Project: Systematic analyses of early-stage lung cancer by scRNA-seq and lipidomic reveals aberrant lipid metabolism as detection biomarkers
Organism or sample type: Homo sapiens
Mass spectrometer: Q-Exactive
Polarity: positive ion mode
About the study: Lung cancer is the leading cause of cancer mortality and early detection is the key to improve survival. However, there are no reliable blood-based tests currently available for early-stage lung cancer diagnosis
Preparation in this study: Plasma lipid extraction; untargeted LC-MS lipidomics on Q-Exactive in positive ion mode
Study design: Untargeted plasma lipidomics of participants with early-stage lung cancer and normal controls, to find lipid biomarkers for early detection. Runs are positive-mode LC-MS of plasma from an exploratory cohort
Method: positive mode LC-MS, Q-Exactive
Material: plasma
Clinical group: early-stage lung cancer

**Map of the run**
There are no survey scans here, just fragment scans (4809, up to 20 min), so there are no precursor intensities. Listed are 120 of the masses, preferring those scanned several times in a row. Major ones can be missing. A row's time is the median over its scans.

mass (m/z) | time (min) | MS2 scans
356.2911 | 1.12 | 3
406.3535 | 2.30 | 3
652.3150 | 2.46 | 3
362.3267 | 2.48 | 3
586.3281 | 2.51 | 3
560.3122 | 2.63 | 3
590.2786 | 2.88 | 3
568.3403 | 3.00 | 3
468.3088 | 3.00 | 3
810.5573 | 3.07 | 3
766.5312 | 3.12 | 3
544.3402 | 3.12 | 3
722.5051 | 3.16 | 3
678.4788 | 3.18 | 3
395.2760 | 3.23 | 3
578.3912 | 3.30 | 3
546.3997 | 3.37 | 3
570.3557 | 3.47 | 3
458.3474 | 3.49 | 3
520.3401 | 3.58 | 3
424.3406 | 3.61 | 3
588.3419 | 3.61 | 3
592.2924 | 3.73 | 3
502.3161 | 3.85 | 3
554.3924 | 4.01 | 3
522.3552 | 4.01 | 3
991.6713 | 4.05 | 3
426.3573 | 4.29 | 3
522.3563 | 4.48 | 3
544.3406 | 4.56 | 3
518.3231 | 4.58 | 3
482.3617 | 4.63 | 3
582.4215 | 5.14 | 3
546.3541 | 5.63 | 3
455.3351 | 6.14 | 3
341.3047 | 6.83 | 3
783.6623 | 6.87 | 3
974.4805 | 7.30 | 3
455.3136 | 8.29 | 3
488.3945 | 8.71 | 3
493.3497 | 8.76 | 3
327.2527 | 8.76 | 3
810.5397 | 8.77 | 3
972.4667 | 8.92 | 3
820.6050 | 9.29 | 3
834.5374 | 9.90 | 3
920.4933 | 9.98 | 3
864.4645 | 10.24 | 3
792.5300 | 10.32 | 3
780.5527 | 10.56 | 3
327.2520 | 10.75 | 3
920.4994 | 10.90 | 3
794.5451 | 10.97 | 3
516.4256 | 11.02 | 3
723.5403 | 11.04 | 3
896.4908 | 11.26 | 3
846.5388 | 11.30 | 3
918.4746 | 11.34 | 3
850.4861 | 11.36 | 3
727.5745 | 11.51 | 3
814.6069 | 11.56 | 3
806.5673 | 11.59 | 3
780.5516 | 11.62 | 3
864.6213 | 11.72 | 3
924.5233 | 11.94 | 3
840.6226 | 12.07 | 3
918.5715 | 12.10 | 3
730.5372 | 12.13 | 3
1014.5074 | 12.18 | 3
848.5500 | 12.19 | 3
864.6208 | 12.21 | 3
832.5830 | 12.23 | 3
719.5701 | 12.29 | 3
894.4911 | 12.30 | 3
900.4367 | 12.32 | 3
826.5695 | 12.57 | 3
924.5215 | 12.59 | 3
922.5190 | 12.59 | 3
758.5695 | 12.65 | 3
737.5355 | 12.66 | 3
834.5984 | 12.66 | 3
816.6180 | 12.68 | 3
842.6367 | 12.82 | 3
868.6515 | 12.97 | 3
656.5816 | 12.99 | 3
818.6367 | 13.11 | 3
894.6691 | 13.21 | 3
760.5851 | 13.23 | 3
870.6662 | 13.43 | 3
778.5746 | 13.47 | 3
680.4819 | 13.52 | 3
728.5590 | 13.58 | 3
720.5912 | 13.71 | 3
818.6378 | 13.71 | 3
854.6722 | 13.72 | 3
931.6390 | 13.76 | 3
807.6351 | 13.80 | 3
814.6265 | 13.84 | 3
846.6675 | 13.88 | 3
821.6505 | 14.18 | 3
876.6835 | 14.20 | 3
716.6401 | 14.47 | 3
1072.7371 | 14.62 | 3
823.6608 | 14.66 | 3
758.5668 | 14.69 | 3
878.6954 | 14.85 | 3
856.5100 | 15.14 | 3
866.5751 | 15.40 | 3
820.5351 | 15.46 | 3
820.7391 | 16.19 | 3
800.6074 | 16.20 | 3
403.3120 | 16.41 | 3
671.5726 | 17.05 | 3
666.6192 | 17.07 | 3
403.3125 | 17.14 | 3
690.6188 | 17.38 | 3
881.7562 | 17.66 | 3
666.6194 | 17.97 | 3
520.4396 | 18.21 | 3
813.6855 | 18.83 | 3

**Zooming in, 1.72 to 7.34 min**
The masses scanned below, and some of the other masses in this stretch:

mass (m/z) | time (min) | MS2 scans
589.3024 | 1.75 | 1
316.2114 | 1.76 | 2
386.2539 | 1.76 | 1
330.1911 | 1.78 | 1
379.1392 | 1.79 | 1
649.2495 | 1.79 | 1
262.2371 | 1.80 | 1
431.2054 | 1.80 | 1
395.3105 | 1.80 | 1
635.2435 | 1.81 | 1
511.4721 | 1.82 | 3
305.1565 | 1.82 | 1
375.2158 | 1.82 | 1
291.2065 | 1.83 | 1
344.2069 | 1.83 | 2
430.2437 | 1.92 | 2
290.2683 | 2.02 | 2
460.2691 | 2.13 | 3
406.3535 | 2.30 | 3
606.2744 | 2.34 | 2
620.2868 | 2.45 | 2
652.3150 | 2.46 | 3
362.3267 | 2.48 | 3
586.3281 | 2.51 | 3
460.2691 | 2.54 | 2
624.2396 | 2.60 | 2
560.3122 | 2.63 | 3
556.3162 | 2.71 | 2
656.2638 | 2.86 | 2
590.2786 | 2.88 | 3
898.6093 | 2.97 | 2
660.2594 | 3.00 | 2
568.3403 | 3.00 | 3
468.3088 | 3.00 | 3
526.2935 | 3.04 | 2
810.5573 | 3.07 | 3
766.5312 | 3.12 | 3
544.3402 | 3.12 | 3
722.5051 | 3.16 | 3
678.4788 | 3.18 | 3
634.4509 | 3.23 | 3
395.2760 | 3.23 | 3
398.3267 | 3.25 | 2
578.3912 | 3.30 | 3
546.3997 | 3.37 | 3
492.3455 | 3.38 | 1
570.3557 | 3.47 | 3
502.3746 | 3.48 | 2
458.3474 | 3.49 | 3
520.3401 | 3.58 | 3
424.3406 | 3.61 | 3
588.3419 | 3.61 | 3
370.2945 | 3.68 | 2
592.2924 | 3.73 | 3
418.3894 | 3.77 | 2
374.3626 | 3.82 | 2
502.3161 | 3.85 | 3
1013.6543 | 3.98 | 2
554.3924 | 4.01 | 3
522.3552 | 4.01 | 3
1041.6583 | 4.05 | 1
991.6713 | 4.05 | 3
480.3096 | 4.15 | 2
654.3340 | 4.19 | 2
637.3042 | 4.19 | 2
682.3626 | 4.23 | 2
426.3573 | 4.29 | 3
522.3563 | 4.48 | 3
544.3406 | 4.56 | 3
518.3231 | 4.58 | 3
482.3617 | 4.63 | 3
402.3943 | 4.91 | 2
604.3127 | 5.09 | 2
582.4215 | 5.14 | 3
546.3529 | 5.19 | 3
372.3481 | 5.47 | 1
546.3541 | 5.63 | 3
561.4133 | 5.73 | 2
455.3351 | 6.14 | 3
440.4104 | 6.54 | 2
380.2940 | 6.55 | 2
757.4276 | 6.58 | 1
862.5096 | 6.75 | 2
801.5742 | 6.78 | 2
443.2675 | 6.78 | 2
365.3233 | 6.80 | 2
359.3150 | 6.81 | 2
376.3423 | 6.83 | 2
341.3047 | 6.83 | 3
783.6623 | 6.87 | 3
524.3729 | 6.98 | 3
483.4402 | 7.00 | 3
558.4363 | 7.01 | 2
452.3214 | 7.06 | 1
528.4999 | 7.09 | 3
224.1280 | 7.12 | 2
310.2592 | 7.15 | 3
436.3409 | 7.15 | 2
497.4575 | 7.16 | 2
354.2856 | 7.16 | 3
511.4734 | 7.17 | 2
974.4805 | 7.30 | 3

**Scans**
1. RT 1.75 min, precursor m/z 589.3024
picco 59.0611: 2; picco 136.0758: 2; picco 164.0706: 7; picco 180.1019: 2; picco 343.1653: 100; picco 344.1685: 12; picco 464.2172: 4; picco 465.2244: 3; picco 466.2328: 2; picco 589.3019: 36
Tentatively C=CC1=C(C)C(CC2=NC(=Cc3[nH]c(CC4NC(=O)C(C)=C4CC)c(C)c3CCC(=O)O)C(CCC(=O)O)=C2C)NC1=O (C33H40N4O6, [M+H]+). This scan alone may not settle the call.
Candidates for C33H40N4O6 [M+H]+, with the chance of each: C=CC1=C(C)C(CC2=NC(=Cc3[nH]c(CC4NC(=O)C(C)=C4CC)c(C)c3CCC(=O)O)C(CCC(=O)O)=C2C)NC1=O (0.54) | not listed (0.46)

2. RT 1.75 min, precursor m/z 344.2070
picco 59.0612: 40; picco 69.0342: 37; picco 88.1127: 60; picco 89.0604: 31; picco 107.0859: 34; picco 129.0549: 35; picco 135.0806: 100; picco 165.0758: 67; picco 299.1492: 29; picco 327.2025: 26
Neutral losses: C2H7N to 299.1492. Fragments with one fitting formula: 107.0859 C8H11+, 89.0604 C4H9O2+, 88.1127 C5H14N+. Commonly read as 89.0604 (polyethylene glycol unit), though other structures fit. Formula candidates: C17H30NO6+, score 0.61. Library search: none.

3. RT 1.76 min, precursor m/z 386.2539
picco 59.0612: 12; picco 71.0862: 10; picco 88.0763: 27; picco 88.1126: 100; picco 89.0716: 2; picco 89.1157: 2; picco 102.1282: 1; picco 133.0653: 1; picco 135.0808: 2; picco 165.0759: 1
Fragments with one fitting formula: 88.1126 C5H14N+, 88.0763 C4H10NO+, 71.0862 C5H11+, 59.0612 C2H7N2+. No formula scored well. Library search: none.

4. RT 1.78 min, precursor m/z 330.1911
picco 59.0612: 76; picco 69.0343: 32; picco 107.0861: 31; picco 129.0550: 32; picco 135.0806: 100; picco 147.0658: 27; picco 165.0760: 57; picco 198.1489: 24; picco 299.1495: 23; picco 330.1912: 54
Neutral losses: CH5N to 299.1495, C5H8O4 to 198.1489. Assigned product ions: 165.0760 C6H13O5+, 135.0806 C9H11O+, 129.0550 C6H9O3+, 69.0343 C4H5O+. Ion formula probably C16H28NO6+.

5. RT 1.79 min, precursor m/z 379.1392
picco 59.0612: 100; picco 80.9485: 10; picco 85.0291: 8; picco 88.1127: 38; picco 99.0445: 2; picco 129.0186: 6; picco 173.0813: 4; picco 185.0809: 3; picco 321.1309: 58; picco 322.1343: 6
Fragments with one fitting formula: 88.1127 C5H14N+, 85.0291 C4H5O2+, 59.0612 C2H7N2+. No formula scored well. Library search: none.

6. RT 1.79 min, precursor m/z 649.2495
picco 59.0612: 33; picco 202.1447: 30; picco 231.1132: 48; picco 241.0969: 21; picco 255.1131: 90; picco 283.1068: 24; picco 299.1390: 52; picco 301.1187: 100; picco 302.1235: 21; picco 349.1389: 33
Assigned product ions: 301.1187 C16H17N2O4+, 255.1131 C15H15N2O2+. Ion formula probably C33H37N4O10+.

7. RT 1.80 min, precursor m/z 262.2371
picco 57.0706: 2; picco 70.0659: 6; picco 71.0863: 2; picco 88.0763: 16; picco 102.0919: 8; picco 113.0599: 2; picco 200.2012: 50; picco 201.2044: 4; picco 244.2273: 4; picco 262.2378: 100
Assigned product ions: 200.2012 C12H26NO+, 102.0919 C5H12NO+, 88.0763 C4H10NO+, 70.0659 C4H8N+. Likely 2-[2-(2-hydroxyethoxy)ethyl-octylamino]ethanol, CCCCCCCCN(CCO)CCOCCO (C14H31NO3, [M+H]+). Class: Organonitrogen compounds.
Candidates for C14H31NO3 [M+H]+, with the chance of each: 2-[2-(2-hydroxyethoxy)ethyl-octylamino]ethanol, CCCCCCCCN(CCO)CCOCCO (0.70) | not listed (0.30)

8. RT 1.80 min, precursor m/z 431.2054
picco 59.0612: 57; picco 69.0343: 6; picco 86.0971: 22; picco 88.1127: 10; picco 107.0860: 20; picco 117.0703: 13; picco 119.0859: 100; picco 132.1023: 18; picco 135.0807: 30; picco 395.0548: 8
Fragments with one fitting formula: 119.0859 C9H11+, 117.0703 C9H9+, 107.0860 C8H11+, 86.0971 C5H12N+, 59.0612 C2H7N2+. Commonly read as 86.0971 (leucine or isoleucine immonium), though other structures fit. No formula scored well. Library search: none.

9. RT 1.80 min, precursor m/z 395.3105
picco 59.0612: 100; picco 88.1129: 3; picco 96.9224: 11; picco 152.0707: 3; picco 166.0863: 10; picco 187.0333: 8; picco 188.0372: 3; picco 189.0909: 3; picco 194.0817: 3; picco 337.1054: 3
Ion formula probably C19H43N2O6+. This ion alone may not settle the call.

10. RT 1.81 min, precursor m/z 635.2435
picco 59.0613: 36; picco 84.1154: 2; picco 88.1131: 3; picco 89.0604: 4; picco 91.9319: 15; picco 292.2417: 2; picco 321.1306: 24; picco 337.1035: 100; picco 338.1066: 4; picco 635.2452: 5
Ion formula probably C34H36N4NaO7+. This ion alone may not settle the call.

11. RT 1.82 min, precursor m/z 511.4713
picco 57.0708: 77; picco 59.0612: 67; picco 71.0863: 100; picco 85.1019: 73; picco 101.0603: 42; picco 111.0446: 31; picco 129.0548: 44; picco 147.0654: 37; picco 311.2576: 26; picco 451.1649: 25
Peaks explained: 129.0548 C6H9O3+, 85.1019 C6H13+, 71.0863 C5H11+, 57.0708 C4H9+. Ion formula probably C32H63O4+.

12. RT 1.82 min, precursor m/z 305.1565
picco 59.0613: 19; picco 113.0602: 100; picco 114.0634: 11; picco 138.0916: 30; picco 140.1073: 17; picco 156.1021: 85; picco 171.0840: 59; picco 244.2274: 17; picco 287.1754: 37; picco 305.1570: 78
The ion is C12H26NaO7+. This ion alone may not settle the call.

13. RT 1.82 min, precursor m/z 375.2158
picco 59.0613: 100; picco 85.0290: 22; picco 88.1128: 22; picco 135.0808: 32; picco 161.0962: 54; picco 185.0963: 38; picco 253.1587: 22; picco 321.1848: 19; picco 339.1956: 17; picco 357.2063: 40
Neutral losses: H2O to 357.2063, 2 H2O to 339.1956, 3 H2O to 321.1848. Assigned product ions: 357.2063 C22H29O4+, 185.0963 C13H13O+, 161.0962 C11H13O+, 135.0808 C9H11O+. The ion is C22H31O5+.

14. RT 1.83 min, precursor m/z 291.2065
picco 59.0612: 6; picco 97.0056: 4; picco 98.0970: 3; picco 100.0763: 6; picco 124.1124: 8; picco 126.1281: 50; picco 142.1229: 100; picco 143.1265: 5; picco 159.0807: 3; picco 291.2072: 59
Fragments: 142.1229 C8H16NO+, 126.1281 C8H16N+, 124.1124 C8H14N+, 100.0763 C5H10NO+, 59.0612 C2H7N2+. Ion C17H27N2O2+, likely [M+H]+ of C17H26N2O2; structure open.
Candidates for C17H26N2O2 [M+H]+, with the chance of each: 3-Hydroxy Ropivacaine, CCCN1CCCCC1C(=O)Nc1c(C)ccc(O)c1C (0.09) | CCC[N+]1([O-])CCCCC1C(=O)Nc1c(C)cccc1C (in silico) (0.04) | not listed (0.87)

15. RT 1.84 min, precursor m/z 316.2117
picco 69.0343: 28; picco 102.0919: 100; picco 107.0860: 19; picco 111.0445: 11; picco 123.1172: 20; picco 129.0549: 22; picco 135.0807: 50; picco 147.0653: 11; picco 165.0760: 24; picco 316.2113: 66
Peaks explained: 165.0760 C6H13O5+, 135.0807 C9H11O+, 129.0549 C6H9O3+, 123.1172 C9H15+, 102.0919 C5H12NO+, 69.0343 C4H5O+. Ion formula probably C16H30NO5+.
Candidates for C16H29NO5 [M+H]+, with the chance of each: COC(=O)CCC(=O)OCCN1C(C)(C)CC(O)CC1(C)C (0.26) | not listed (0.74)

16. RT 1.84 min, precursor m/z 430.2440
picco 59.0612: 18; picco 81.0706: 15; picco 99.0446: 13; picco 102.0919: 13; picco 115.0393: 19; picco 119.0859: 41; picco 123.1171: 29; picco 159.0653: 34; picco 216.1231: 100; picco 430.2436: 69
Likely COC(=O)CCC(=O)OCCN1C(C)(C)CC(OC(=O)CCC(=O)OC)CC1(C)C (C21H35NO8, [M+H]+).
Candidates for C21H35NO8 [M+H]+, with the chance of each: COC(=O)CCC(=O)OCCN1C(C)(C)CC(OC(=O)CCC(=O)OC)CC1(C)C (0.75) | not listed (0.25)

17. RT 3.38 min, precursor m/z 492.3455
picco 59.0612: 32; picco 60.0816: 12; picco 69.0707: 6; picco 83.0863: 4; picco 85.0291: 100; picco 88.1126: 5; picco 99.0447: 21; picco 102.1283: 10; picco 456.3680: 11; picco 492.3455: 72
Fragments with one fitting formula: 102.1283 C6H16N+, 85.0291 C4H5O2+, 69.0707 C5H9+, 60.0816 C3H10N+, 59.0612 C2H7N2+. Commonly read as 85.0291 (the acylcarnitine marker), though other structures fit. No formula scored well. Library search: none.

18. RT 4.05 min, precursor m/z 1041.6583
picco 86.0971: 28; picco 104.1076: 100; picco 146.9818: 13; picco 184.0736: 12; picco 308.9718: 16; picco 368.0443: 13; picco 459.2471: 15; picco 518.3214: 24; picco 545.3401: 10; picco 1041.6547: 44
Fragments with one fitting formula: 104.1076 C5H14NO+, 86.0971 C5H12N+. Commonly read as 104.1076 (choline), though other structures fit. No formula scored well. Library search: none.

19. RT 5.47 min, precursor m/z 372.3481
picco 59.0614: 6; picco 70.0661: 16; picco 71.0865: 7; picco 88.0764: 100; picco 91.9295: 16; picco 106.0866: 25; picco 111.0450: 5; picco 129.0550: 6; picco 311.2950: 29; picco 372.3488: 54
Assigned product ions: 311.2950 C20H39O2+, 106.0866 C4H12NO2+, 88.0764 C4H10NO+. Ion formula probably C22H46NO3+.
Candidates for C22H45NO3 [M+H]+, with the chance of each: N,N-bis(2-hydroxyethyl)octadecanamide, CCCCCCCCCCCCCCCCCC(=O)N(CCO)CCO (0.14) | 2-(2-hydroxyethylamino)ethyl octadecanoate, CCCCCCCCCCCCCCCCCC(=O)OCCNCCO (0.04) | not listed (0.82)

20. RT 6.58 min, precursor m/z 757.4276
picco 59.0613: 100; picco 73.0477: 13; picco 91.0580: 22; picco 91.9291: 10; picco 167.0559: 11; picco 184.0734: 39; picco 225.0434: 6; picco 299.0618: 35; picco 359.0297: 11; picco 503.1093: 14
Fragments with one fitting formula: 59.0613 C2H7N2+. No formula scored well. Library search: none.

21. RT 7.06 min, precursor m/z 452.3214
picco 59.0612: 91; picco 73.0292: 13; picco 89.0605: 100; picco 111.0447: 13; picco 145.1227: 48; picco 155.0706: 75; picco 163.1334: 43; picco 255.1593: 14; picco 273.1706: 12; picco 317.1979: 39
Fragment formulas: 163.1334 C8H19O3+, 155.0706 C8H11O3+, 145.1227 C8H17O2+, 89.0605 C4H9O2+. Bis[2-(2-butoxyethoxy)ethyl] hexandioate, CCCCOCCOCCOC(=O)CCCCC(=O)OCCOCCOCCCC or a close isomer (C22H42O8, [M+NH4]+).
Candidates for C22H42O8 [M+NH4]+, with the chance of each: Bis[2-(2-butoxyethoxy)ethyl] hexandioate, CCCCOCCOCCOC(=O)CCCCC(=O)OCCOCCOCCCC (0.36) | bis[2-[2-(2-methylpropoxy)ethoxy]ethyl] hexanedioate, CC(C)COCCOCCOC(=O)CCCCC(=O)OCCOCCOCC(C)C (0.04) | bis[2-(2-butoxyethoxy)ethyl] 2-propylpropanedioate, CCCCOCCOCCOC(=O)C(CCC)C(=O)OCCOCCOCCCC (0.04) | not listed (0.56)

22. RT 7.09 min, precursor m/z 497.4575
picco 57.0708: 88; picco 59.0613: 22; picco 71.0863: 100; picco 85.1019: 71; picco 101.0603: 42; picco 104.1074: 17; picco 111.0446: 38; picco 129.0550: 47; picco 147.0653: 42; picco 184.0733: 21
Assigned ions: 85.1019 C6H13+, 71.0863 C5H11+, 57.0708 C4H9+. The ion is C31H61O4+. Class: Fatty Acyls.

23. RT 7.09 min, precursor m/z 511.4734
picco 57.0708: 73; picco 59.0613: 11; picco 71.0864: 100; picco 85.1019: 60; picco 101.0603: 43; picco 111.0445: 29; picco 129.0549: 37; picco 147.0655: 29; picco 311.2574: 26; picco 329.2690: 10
Fragment formulas: 85.1019 C6H13+, 71.0864 C5H11+, 57.0708 C4H9+. The ion is C32H63O4+. Class: Fatty Acyls.

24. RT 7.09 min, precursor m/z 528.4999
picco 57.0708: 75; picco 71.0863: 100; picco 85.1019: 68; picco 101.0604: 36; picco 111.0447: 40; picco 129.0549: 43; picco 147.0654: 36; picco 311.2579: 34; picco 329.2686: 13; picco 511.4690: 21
Fragment formulas: 129.0549 C6H9O3+, 85.1019 C6H13+, 71.0863 C5H11+, 57.0708 C4H9+. Ion C32H66NO4+, likely [M+NH4]+ of C32H62O4; structure open.
Candidates for C32H62O4 [M+NH4]+, with the chance of each: bis(11-methyldodecyl) hexanedioate, CC(C)CCCCCCCCCCOC(=O)CCCCC(=O)OCCCCCCCCCCC(C)C (0.23) | ditridecyl hexanedioate, CCCCCCCCCCCCCOC(=O)CCCCC(=O)OCCCCCCCCCCCCC (0.06) | bis(3-butylnonyl) hexanedioate, CCCCCCC(CCCC)CCOC(=O)CCCCC(=O)OCCC(CCCC)CCCCCC (0.05) | not listed (0.66)

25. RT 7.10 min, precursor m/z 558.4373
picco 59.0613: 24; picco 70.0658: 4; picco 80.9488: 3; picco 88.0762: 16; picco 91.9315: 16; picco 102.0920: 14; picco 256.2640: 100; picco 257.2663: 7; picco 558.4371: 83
Fragment formulas: 256.2640 C16H34NO+, 102.0920 C5H12NO+, 88.0762 C4H10NO+, 59.0613 C2H7N2+. Level 4: C30H54F3N5O | [M+H]+.

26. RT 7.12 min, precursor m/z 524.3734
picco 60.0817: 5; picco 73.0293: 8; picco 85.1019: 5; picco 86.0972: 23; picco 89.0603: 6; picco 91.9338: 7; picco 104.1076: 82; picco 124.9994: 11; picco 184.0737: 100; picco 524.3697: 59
Fragment formulas: 184.0737 C5H15NO4P+, 124.9994 C2H6O4P+, 104.1076 C5H14NO+, 86.0972 C5H12N+, 73.0293 C3H5O2+, 60.0817 C3H10N+. Fragments are those of a lysophosphatidylcholine. Mass fits LPC 18:0, C26H54NO7P, as [M+H]+. Branching and the place of the chain on the backbone are not determined.

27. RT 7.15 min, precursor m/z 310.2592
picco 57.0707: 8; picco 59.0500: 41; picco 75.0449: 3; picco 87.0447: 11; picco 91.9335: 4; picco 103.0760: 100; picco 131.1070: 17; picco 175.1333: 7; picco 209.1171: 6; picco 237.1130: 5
Ion C15H36NO5+, likely [M+NH4]+ of C15H32O5; structure open.
Candidates for C15H32O5 [M+NH4]+, with the chance of each: CCCCOCCOCCOCOCCOCCCC (in silico) (0.19) | not listed (0.81)

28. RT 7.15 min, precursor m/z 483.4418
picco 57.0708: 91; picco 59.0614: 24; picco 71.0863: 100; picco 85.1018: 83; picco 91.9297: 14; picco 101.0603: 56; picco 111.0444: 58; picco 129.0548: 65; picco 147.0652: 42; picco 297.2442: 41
Ion C30H59O4+, likely [M+H]+ of C30H58O4; structure open. Class: Fatty Acyls.
Candidates for C30H58O4 [M+H]+, with the chance of each: bis(10-methylundecyl) hexanedioate, CC(C)CCCCCCCCCOC(=O)CCCCC(=O)OCCCCCCCCCC(C)C (0.24) | didodecyl hexanedioate, CCCCCCCCCCCCOC(=O)CCCCC(=O)OCCCCCCCCCCCC (0.09) | bis(2-ethyldecyl) hexanedioate, CCCCCCCCC(CC)COC(=O)CCCCC(=O)OCC(CC)CCCCCCCC (0.05) | bis(2-butyloctyl) hexanedioate, CCCCCCC(CCCC)COC(=O)CCCCC(=O)OCC(CCCC)CCCCCC (0.04) | not listed (0.58)

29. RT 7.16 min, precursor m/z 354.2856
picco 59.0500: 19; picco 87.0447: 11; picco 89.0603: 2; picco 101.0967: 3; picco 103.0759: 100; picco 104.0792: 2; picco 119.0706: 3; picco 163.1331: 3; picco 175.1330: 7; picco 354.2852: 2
Assigned ions: 103.0759 C5H11O2+, 87.0447 C4H7O2+, 59.0500 C3H7O+. Ion C17H40NO6+, likely [M+NH4]+ of C17H36O6; structure open.
Candidates for C17H36O6 [M+NH4]+, with the chance of each: CCCCOCCOCCOCOCCOCCOCCCC (0.42) | not listed (0.58)

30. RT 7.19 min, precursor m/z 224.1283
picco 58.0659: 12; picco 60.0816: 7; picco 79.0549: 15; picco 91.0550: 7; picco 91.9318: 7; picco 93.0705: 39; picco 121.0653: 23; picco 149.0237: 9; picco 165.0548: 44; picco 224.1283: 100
Assigned ions: 165.0548 C9H9O3+, 121.0653 C8H9O+, 93.0705 C7H9+, 79.0549 C6H7+, 60.0816 C3H10N+, 58.0659 C3H8N+. The ion is C12H18NO3+.
Candidates for C12H18NO3 [M]+, with the chance of each: tyrosine betaine, C[N+](C)(C)C(Cc1ccc(O)cc1)C(=O)O (0.10) | C[N+](C)(C)CC(OC(=O)O)c1ccccc1 (in silico) (0.05) | not listed (0.85)

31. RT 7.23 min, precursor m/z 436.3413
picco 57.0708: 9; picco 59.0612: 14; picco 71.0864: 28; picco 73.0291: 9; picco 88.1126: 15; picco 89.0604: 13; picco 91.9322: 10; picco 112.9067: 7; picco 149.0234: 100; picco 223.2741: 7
Fragment formulas: 149.0234 C8H5O3+, 71.0864 C5H11+. The ion is C26H46NO4+. Class: Benzene and substituted derivatives.

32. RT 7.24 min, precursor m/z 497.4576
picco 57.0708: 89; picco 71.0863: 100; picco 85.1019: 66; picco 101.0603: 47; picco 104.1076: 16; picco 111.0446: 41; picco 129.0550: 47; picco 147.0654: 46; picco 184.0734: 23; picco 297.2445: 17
Assigned ions: 71.0863 C5H11+, 57.0708 C4H9+. The ion is C31H61O4+.

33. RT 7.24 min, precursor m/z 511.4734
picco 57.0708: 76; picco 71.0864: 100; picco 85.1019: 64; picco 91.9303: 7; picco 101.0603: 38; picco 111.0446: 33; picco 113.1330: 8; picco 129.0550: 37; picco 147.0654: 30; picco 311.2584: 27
The ion is C32H63O4+. Class: Fatty Acyls.

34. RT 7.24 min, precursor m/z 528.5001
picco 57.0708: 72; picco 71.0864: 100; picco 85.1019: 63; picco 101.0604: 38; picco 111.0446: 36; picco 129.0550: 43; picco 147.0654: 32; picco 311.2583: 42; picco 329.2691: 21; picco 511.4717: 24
Fragment formulas: 85.1019 C6H13+, 71.0864 C5H11+, 57.0708 C4H9+. Ion C32H66NO4+, likely [M+NH4]+ of C32H62O4; structure open.
Candidates for C32H62O4 [M+NH4]+, with the chance of each: bis(11-methyldodecyl) hexanedioate, CC(C)CCCCCCCCCCOC(=O)CCCCC(=O)OCCCCCCCCCCC(C)C (0.23) | ditridecyl hexanedioate, CCCCCCCCCCCCCOC(=O)CCCCC(=O)OCCCCCCCCCCCCC (0.06) | bis(3-butylnonyl) hexanedioate, CCCCCCC(CCCC)CCOC(=O)CCCCC(=O)OCCC(CCCC)CCCCCC (0.05) | not listed (0.66)

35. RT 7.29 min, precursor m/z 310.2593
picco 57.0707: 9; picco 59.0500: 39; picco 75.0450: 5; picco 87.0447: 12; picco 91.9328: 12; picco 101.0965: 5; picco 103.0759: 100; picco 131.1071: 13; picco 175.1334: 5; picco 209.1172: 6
Assigned product ions: 103.0759 C5H11O2+, 59.0500 C3H7O+. Ion C15H36NO5+, likely [M+NH4]+ of C15H32O5; structure open. Class: Organooxygen compounds.
Candidates for C15H32O5 [M+NH4]+, with the chance of each: CCCCOCCOCCOCOCCOCCCC (in silico) (0.19) | not listed (0.81)

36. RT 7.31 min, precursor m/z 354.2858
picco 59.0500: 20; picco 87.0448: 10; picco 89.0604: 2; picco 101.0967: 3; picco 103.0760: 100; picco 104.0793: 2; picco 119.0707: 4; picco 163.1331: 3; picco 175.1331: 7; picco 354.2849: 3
Ion C17H40NO6+, likely [M+NH4]+ of C17H36O6; structure open. Class: Organooxygen compounds.
Candidates for C17H36O6 [M+NH4]+, with the chance of each: CCCCOCCOCCOCOCCOCCOCCCC (0.42) | not listed (0.58)

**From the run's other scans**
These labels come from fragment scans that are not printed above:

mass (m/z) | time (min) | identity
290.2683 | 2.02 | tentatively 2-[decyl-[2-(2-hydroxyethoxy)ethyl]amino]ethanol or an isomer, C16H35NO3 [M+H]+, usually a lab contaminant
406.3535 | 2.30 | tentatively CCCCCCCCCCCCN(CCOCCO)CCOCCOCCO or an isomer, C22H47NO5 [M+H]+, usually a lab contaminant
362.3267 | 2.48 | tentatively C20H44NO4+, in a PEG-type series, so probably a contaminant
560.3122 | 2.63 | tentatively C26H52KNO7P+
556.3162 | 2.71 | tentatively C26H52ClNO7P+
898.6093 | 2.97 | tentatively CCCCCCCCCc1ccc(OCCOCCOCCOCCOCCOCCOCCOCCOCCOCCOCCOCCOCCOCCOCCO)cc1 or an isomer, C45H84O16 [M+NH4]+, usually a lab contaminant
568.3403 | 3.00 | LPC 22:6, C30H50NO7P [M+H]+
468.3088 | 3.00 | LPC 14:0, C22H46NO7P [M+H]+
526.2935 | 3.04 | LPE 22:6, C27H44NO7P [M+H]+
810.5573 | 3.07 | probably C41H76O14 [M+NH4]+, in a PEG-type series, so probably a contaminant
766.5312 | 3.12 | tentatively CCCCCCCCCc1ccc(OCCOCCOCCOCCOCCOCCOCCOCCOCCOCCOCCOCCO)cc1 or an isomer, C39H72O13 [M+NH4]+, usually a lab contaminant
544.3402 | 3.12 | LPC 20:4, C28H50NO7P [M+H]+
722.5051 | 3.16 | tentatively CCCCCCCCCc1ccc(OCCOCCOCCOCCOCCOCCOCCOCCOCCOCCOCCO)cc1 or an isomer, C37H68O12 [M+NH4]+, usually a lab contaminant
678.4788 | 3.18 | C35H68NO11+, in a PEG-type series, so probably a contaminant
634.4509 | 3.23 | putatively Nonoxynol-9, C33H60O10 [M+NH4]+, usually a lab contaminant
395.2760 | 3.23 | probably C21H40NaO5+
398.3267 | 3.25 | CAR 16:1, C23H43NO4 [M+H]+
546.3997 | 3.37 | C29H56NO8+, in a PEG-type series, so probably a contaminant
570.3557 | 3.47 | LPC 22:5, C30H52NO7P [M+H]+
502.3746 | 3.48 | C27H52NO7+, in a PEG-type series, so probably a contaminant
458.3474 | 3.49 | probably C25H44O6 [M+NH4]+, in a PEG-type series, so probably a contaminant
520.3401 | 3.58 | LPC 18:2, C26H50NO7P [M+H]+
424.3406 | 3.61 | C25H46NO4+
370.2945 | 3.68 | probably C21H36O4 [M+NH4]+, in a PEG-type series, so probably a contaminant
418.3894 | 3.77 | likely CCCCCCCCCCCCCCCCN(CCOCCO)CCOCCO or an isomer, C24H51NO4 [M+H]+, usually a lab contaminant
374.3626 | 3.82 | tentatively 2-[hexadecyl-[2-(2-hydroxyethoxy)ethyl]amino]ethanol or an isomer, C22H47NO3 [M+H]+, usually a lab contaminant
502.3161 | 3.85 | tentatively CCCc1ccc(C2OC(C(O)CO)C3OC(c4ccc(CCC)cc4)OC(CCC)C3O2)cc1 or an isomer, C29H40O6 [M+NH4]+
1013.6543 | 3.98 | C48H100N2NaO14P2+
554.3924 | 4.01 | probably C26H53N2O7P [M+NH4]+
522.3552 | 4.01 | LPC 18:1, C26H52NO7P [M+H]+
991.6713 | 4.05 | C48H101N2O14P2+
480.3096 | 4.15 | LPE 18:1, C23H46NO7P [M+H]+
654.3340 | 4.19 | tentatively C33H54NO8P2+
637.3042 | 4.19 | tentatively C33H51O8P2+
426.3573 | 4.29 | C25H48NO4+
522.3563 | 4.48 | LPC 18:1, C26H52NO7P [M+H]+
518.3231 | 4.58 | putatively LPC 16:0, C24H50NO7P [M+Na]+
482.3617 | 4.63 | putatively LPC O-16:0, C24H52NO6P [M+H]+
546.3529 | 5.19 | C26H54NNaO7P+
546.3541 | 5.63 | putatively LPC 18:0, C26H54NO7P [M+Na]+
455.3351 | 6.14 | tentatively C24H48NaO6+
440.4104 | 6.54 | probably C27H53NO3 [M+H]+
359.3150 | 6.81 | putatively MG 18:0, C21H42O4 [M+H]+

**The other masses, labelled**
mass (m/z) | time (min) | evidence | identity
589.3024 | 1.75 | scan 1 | tentatively C=CC1=C(C)C(CC2=NC(=Cc3[nH]c(CC4NC(=O)C(C)=C4CC)c(C)c3CCC(=O)O)C(CCC(=O)O)=C2C)NC1=O, C33H40N4O6 [M+H]+
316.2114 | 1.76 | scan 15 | tentatively C16H30NO5+
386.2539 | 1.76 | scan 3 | not assigned
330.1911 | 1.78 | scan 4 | tentatively C16H28NO6+
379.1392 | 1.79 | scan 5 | not assigned
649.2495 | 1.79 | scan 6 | tentatively C33H37N4O10+
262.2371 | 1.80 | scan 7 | likely 2-[2-(2-hydroxyethoxy)ethyl-octylamino]ethanol, C14H31NO3 [M+H]+, usually a lab contaminant
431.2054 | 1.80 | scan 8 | not assigned
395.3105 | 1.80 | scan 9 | tentatively C19H43N2O6+
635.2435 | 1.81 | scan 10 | tentatively C34H36N4NaO7+
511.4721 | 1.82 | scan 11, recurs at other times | tentatively C32H63O4+ (perhaps background, or a peak's tail)
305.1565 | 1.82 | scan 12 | probably C12H26NaO7+
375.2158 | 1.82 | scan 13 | C22H31O5+
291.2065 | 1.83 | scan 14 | probably C17H26N2O2 [M+H]+
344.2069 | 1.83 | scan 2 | not assigned
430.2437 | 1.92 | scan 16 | likely COC(=O)CCC(=O)OCCN1C(C)(C)CC(OC(=O)CCC(=O)OC)CC1(C)C, C21H35NO8 [M+H]+, usually a lab contaminant
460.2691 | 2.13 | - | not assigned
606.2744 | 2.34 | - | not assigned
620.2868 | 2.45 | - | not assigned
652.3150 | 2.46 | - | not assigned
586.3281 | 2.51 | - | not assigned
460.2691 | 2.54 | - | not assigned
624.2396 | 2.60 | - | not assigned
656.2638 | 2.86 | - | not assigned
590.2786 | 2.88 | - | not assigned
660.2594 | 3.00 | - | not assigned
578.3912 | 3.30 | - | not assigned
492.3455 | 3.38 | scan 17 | not assigned
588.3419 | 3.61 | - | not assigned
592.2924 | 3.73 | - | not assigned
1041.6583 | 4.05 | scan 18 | not assigned
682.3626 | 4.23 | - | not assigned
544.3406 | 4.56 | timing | probably [M+Na]+ of the molecule that gives 522.3563 (LPC 18:1)
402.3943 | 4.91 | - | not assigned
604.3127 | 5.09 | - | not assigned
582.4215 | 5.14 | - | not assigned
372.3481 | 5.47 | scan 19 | tentatively C22H46NO3+
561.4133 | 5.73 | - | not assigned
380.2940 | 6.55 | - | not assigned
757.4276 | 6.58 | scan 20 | not assigned
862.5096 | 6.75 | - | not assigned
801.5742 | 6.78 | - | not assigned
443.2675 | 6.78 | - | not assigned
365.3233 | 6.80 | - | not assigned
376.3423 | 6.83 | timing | probably [M+NH4]+ of the molecule that gives 359.3150 (putatively MG 18:0)
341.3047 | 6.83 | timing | probably [M+H-H2O]+ of the molecule that gives 359.3150 (putatively MG 18:0)
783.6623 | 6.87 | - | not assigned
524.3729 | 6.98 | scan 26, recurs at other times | LPC 18:0, C26H54NO7P [M+H]+ (perhaps background, or a peak's tail)
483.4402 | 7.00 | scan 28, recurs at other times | probably C30H58O4 [M+H]+ (perhaps background, or a peak's tail)
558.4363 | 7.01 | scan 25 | probably C30H54F3N5O [M+H]+
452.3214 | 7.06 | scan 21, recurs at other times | Bis[2-(2-butoxyethoxy)ethyl] hexandioate or an isomer, C22H42O8 [M+NH4]+, usually a lab contaminant (perhaps background, or a peak's tail)
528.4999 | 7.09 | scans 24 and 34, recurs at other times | probably C32H62O4 [M+NH4]+ (perhaps background, or a peak's tail)
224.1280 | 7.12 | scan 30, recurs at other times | C12H18NO3+ (perhaps background, or a peak's tail)
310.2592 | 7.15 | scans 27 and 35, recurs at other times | probably C15H32O5 [M+NH4]+ (perhaps background, or a peak's tail)
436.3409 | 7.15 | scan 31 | C26H46NO4+
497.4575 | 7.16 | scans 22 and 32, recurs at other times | C31H61O4+ (perhaps background, or a peak's tail)
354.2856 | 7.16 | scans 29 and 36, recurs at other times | probably C17H36O6 [M+NH4]+ (perhaps background, or a peak's tail)
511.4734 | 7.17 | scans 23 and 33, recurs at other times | C32H63O4+ (perhaps background, or a peak's tail)
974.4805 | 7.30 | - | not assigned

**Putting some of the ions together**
- At 4.48 min, 2 masses probably come from one molecule, LPC 18:1 (C26H52NO7P): 522.3563 [M+H]+ and 544.3406 [M+Na]+.
- At 6.81 min, 3 masses probably come from one molecule, putatively MG 18:0 (C21H42O4): 359.3150 [M+H]+, 376.3423 [M+NH4]+ and 341.3047 [M+H-H2O]+.